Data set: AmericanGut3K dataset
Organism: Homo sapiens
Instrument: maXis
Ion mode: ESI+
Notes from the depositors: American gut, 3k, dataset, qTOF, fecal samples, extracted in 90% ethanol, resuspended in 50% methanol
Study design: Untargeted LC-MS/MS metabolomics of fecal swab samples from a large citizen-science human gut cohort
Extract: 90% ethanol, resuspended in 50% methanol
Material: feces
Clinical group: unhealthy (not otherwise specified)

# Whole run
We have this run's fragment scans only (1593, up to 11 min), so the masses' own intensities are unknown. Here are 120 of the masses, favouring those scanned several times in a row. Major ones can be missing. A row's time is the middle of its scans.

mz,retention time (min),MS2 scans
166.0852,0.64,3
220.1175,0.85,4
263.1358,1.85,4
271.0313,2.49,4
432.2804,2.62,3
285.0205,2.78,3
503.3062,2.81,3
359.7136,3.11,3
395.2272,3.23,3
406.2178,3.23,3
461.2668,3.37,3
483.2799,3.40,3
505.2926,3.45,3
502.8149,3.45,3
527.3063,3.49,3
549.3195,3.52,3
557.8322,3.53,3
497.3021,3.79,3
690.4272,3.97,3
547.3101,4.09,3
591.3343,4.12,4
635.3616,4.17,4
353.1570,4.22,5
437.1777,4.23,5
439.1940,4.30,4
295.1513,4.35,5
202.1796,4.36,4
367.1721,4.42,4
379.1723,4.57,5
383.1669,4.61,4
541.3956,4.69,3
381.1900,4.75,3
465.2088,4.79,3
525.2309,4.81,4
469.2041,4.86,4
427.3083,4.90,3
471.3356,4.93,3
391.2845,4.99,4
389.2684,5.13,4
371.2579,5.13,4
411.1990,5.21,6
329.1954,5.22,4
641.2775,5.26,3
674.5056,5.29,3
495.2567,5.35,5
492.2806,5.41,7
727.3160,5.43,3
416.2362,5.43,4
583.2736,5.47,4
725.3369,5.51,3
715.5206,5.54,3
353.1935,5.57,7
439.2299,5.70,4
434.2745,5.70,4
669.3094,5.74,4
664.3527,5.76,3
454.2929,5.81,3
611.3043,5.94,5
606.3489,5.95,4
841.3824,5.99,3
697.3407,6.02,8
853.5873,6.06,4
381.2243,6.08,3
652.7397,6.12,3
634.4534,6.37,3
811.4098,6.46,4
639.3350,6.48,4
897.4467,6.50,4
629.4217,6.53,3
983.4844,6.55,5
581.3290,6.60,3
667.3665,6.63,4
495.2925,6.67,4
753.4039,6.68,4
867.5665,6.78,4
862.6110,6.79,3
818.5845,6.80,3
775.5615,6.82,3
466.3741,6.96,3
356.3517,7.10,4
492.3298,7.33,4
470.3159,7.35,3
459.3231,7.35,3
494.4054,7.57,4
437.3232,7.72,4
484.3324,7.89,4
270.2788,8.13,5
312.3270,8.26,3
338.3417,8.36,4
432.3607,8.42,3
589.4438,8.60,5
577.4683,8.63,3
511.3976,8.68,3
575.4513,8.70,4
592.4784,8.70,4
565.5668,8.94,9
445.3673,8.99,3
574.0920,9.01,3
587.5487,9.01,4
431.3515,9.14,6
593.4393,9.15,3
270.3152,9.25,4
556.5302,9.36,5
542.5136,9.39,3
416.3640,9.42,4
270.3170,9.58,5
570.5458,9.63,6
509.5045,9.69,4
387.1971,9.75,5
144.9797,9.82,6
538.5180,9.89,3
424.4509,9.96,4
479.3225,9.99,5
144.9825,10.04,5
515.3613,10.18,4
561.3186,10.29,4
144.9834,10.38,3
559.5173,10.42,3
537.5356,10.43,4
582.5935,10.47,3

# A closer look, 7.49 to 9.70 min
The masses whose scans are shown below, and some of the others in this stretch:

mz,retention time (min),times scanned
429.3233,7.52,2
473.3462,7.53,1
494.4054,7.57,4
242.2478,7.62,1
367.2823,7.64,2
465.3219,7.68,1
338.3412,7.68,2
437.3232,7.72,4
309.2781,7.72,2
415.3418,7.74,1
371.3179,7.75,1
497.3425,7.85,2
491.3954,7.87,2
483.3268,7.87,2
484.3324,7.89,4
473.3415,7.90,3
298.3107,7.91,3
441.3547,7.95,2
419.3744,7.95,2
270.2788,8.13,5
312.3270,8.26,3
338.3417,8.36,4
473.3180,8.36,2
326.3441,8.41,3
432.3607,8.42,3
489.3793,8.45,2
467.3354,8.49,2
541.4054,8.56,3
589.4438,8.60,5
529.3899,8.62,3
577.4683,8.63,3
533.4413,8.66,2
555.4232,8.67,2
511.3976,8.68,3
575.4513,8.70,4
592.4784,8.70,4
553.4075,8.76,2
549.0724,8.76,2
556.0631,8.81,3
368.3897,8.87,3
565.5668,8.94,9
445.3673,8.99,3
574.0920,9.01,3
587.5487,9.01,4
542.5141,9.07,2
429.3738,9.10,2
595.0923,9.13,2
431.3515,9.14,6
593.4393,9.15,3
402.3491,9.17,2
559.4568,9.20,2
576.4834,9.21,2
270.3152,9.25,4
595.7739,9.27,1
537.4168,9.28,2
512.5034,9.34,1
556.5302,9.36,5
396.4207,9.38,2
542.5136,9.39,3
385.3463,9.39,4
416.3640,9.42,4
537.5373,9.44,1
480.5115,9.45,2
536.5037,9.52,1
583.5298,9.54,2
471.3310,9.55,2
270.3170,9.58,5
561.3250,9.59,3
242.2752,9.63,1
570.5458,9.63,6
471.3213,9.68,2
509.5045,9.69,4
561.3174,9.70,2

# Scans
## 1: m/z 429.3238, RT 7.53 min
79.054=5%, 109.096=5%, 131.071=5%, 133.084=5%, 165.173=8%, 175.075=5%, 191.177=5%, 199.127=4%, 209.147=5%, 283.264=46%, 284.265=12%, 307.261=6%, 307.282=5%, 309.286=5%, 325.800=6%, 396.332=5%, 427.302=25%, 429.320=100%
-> Best ion formula, uncertain: C24H45O6+. This scan alone may not settle the call.

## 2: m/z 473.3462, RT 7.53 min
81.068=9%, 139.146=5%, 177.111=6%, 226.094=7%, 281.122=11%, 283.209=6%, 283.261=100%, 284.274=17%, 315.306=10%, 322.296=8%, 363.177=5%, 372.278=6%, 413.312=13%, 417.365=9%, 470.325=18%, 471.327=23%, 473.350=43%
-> Best ion formula, uncertain: C26H49O7+. This scan alone may not settle the call. Estimated probability 0.77.
Ranked candidates for C26H48O7 [M+H]+:
6-[2-(2-hexadecanoyloxyethoxy)ethoxy]-6-oxohexanoic acid, CCCCCCCCCCCCCCCC(=O)OCCOCCOC(=O)CCCCC(=O)O (in silico) 0.06
bkos#36, CC1OC(OCCCCCCCCCCCCCCCCCC(=O)CC(=O)O)C(O)CC1O 0.04
something else 0.90
Fragment ions:
283.261: C18H35O2+
473.350: precursor

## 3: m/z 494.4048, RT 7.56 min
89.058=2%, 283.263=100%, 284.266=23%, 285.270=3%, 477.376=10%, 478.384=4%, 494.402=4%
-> The ion is C26H56NO7+. Much of the strong signal is not assigned to this ion.

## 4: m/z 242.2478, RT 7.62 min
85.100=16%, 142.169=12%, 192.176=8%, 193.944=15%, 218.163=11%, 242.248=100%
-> The ion is C15H32NO+.

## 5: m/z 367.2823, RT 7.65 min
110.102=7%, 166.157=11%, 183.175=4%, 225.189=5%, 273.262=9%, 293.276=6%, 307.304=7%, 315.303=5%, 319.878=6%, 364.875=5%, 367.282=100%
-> Best ion formula, uncertain: C20H40NaO4+. This scan alone may not settle the call.

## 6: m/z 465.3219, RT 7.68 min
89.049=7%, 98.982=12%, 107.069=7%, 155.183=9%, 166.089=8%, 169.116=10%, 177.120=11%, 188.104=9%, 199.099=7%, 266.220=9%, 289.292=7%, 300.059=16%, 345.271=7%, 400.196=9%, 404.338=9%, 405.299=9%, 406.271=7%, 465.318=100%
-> Best ion formula, uncertain: C25H46NaO6+. This scan alone may not settle the call.

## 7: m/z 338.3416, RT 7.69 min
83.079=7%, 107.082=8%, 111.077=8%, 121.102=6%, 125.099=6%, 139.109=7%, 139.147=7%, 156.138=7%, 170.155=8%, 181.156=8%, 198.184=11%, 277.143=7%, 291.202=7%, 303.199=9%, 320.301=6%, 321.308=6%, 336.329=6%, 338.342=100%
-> C22H44NO+; most likely C22H43NO as [M+H]+. No structure assigned.

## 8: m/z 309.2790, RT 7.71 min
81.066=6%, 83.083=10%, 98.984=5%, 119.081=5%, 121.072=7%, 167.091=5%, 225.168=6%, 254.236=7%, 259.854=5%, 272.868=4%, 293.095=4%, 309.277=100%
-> Best ion formula, uncertain: C20H37O2+.

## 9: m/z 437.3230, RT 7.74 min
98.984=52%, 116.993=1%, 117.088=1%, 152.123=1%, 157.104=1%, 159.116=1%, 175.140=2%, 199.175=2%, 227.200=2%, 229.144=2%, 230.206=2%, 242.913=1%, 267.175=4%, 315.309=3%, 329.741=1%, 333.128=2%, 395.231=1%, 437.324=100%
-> Best ion formula, uncertain: C24H46NaO5+. This ion alone may not settle the call. Estimated probability 0.65.
Fragment ions:
227.200: C14H27O2+
437.324: precursor

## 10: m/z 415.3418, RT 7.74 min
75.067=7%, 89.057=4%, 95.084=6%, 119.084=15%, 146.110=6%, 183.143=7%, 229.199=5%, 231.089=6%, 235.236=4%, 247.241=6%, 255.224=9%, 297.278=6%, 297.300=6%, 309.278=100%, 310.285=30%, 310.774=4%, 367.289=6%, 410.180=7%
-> [M+H]+ of C24H46O5; a weak lead is 2-[2-(2-hydroxyethoxy)ethoxy]ethyl (Z)-octadec-9-enoate, CCCCCCCCC=CCCCCCCCC(=O)OCCOCCOCCO or something close to it. Estimated probability 0.55. Class: Fatty Acyls. This scan alone may not settle the call.
Fragment ions:
95.084: C7H11+
119.084: C9H11+
297.278: C19H37O2+
309.278: C20H37O2+

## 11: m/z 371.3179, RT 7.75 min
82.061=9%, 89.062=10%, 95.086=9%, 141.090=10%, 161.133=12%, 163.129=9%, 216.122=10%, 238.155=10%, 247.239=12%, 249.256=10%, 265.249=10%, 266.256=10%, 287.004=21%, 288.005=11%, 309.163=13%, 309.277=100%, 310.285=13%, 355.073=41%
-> The ion is C22H43O4+. This scan alone may not settle the call.

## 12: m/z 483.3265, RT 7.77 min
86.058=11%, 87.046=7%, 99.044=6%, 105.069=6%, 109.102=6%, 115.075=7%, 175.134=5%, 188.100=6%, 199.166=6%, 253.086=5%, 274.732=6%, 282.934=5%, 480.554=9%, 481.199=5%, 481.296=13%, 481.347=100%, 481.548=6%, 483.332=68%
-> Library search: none. No confident formula. By mass alone: 109.102 C8H13+, 105.069 C8H9+.

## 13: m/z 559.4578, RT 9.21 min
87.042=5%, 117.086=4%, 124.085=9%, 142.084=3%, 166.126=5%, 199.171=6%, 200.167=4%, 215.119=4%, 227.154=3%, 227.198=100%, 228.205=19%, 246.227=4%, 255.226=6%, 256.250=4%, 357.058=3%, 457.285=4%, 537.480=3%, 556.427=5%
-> The ion is C32H63O7+. This scan alone may not settle the call.

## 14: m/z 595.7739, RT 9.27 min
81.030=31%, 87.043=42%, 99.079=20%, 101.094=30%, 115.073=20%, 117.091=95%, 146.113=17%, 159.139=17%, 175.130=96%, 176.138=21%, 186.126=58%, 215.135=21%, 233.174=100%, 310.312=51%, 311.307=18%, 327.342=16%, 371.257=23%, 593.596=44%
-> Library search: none. No confident formula. By mass alone: 117.091 C6H13O2+, 87.043 C4H7O2+.

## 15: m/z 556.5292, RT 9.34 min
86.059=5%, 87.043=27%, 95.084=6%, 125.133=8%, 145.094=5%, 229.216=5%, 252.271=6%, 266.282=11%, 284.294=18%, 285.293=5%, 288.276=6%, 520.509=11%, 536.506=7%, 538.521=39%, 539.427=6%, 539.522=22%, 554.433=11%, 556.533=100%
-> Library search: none. No confident formula. Losses from the precursor: 2 H2O to 520.509. By mass alone: 125.133 C9H17+, 86.059 C4H8NO+.

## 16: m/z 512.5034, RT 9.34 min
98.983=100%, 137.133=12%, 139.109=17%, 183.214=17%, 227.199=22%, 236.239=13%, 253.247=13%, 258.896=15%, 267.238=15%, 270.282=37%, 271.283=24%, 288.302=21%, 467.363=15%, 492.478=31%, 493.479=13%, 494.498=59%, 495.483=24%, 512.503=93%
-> Best ion formula, uncertain: C32H66NO3+.

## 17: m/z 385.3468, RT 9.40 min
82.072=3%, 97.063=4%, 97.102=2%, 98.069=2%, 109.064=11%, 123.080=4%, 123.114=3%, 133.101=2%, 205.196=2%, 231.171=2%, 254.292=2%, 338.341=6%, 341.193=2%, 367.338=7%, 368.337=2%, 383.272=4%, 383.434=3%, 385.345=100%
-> Best ion formula, uncertain: C27H45O+.

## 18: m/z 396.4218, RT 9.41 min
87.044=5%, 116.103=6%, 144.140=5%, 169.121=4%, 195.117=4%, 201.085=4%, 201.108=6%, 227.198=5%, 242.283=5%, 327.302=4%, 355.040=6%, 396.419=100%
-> Best ion formula, uncertain: C26H54NO+. This scan alone may not settle the call.

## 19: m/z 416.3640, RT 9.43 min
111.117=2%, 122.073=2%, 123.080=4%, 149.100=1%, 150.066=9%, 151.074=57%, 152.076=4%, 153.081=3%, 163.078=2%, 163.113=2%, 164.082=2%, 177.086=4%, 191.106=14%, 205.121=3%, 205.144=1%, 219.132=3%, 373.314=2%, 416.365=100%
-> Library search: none. Candidate ion formulas, none certain: C26H46N3O+ 0.28.

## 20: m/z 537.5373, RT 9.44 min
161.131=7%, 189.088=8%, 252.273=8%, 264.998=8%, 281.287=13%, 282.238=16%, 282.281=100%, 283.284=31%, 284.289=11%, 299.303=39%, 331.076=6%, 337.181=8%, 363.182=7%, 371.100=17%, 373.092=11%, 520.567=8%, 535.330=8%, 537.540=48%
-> Best ion formula, uncertain: C34H69N2O2+. This scan alone may not settle the call.

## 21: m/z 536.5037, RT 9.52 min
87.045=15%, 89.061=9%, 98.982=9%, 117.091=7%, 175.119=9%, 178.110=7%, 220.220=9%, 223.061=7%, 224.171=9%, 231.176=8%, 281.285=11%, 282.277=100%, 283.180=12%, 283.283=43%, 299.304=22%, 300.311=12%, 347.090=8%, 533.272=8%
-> Best ion formula, uncertain: C34H66NO3+. Estimated probability 0.79.
Fragment ions:
87.045: C4H7O2+
117.091: C6H13O2+
281.285: C19H37O+
282.277: C18H36NO+

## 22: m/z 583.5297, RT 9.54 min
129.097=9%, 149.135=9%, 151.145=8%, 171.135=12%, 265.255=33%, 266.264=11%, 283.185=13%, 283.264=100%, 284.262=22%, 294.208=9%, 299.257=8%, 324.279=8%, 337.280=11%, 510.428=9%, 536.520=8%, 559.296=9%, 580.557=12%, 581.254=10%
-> C36H71O5+; most likely C36H70O5 as [M+H]+. No structure assigned.

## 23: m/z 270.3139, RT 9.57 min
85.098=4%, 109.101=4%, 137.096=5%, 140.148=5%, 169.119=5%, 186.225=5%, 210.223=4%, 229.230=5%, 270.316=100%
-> Best ion formula, uncertain: C18H40N+. This scan alone may not settle the call.

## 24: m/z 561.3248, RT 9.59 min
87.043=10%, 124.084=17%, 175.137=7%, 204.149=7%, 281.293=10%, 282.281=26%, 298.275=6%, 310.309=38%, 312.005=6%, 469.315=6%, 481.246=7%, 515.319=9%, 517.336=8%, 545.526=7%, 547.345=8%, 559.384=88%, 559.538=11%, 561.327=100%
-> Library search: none. No confident formula. Losses from the precursor: CH2O2 to 515.319. By mass alone: 87.043 C4H7O2+.

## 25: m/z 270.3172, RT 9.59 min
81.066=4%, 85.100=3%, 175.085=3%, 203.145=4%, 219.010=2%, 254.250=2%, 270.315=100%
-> The ion is C18H40N+. This scan alone may not settle the call.

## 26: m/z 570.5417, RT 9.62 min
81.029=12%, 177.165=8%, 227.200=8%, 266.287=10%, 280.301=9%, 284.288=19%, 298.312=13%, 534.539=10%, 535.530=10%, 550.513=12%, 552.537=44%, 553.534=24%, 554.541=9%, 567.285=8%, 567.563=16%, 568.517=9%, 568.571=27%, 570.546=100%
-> Best ion formula, uncertain: C35H72NO4+. This scan alone may not settle the call.

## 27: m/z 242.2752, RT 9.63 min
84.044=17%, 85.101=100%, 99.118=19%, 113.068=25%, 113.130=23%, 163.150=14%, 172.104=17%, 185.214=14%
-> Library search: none. No confident formula.

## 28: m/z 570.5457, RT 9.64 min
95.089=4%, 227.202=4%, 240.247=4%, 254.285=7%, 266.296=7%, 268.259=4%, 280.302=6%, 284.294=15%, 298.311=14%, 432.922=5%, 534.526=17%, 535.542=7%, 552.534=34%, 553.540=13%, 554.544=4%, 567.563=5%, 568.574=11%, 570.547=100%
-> Likely the lipid Cer 35:0;O3 (C35H71NO4, [M+H]+). Estimated probability 0.75.
Fragment ions:
254.285: C17H36N+
284.294: C18H38NO+
298.311: C19H40NO+
534.526: C35H68NO2+
552.534: C35H70NO3+
570.547: precursor

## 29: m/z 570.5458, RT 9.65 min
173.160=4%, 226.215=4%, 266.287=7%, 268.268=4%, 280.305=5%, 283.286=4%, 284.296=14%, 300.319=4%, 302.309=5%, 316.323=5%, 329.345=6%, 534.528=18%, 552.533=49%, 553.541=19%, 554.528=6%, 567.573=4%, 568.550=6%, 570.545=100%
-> A weak lead: Cer 35:0;O3, C35H71NO4, [M+H]+. Estimated probability 0.62.
Fragment ions:
552.533: C35H70NO3+
570.545: precursor

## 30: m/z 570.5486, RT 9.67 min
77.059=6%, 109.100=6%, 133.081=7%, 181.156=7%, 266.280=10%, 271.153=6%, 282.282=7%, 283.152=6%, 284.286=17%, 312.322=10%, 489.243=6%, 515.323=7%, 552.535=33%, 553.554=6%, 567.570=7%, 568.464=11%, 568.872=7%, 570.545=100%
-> Best ion formula, uncertain: C35H72NO4+. This scan alone may not settle the call.

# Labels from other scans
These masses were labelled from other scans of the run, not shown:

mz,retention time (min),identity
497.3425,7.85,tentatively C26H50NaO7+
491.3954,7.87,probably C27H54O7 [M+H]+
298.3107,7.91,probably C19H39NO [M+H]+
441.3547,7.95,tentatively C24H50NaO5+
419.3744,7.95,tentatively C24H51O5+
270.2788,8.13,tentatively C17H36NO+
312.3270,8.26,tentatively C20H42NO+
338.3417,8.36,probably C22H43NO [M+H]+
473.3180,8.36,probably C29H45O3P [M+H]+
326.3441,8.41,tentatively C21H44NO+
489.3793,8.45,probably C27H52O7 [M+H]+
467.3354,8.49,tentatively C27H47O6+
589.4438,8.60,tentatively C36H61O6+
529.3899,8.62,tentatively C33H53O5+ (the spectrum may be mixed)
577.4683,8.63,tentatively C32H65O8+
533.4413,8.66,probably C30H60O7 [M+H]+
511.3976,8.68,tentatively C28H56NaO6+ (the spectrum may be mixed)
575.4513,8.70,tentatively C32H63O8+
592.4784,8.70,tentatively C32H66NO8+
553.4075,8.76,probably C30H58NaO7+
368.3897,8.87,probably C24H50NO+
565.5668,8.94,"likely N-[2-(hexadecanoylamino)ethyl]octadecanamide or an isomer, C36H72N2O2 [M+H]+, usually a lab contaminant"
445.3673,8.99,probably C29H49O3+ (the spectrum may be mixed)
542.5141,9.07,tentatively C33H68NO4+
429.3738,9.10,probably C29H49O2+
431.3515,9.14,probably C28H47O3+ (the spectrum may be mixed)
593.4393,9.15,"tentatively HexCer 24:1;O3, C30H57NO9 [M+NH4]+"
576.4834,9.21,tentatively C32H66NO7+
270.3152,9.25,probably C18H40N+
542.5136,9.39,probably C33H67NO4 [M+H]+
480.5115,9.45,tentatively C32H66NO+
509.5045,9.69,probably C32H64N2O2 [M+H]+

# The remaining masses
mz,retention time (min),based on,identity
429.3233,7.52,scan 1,tentatively C24H45O6+
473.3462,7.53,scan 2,tentatively C26H49O7+
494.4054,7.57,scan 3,probably C26H56NO7+ (the spectrum may be mixed)
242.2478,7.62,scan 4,probably C15H32NO+
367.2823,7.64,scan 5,tentatively C20H40NaO4+
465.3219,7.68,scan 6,tentatively C25H46NaO6+
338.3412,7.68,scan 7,probably C22H43NO [M+H]+
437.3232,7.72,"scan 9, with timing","probably [M+Na]+ of the molecule that gives 415.3418 (C24H46O5), usually a lab contaminant"
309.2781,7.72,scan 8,tentatively C20H37O2+
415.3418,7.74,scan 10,"tentatively 2-[2-(2-hydroxyethoxy)ethoxy]ethyl (Z)-octadec-9-enoate or an isomer, C24H46O5 [M+H]+, usually a lab contaminant"
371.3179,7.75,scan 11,probably C22H43O4+
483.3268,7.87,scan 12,not assigned
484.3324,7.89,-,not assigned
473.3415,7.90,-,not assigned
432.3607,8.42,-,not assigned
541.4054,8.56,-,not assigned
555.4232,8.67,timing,probably [M+Na]+ of the molecule that gives 533.4413 (C30H60O7)
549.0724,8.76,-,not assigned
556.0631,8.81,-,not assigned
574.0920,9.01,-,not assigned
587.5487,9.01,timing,"probably [M+Na]+ of the molecule that gives 565.5668 (likely N-[2-(hexadecanoylamino)ethyl]octadecanamide or an isomer), usually a lab contaminant"
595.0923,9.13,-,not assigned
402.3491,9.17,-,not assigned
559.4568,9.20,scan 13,probably C32H63O7+
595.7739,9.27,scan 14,not assigned
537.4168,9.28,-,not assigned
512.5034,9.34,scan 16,tentatively C32H66NO3+
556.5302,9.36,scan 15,not assigned
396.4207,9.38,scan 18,tentatively C26H54NO+
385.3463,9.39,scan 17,tentatively C27H45O+
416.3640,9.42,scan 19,not assigned
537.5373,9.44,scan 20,tentatively C34H69N2O2+
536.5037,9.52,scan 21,tentatively C34H66NO3+
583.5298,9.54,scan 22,probably C36H70O5 [M+H]+
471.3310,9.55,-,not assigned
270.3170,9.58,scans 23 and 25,tentatively C18H40N+
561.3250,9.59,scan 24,not assigned
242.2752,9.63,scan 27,not assigned
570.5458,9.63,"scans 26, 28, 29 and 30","likely Cer 35:0;O3, C35H71NO4 [M+H]+"
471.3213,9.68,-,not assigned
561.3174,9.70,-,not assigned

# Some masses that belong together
- At 7.74 min, 2 masses probably come from one molecule, tentatively 2-[2-(2-hydroxyethoxy)ethoxy]ethyl (Z)-octadec-9-enoate or an isomer (C24H46O5), usually a lab contaminant: 415.3418 [M+H]+ and 437.3232 [M+Na]+.
- At 8.66 min, 2 masses probably come from one molecule, C30H60O7: 533.4413 [M+H]+ and 555.4232 [M+Na]+.
- At 8.94 min, 2 masses probably come from one molecule, likely N-[2-(hexadecanoylamino)ethyl]octadecanamide or an isomer (C36H72N2O2), usually a lab contaminant: 565.5668 [M+H]+ and 587.5487 [M+Na]+.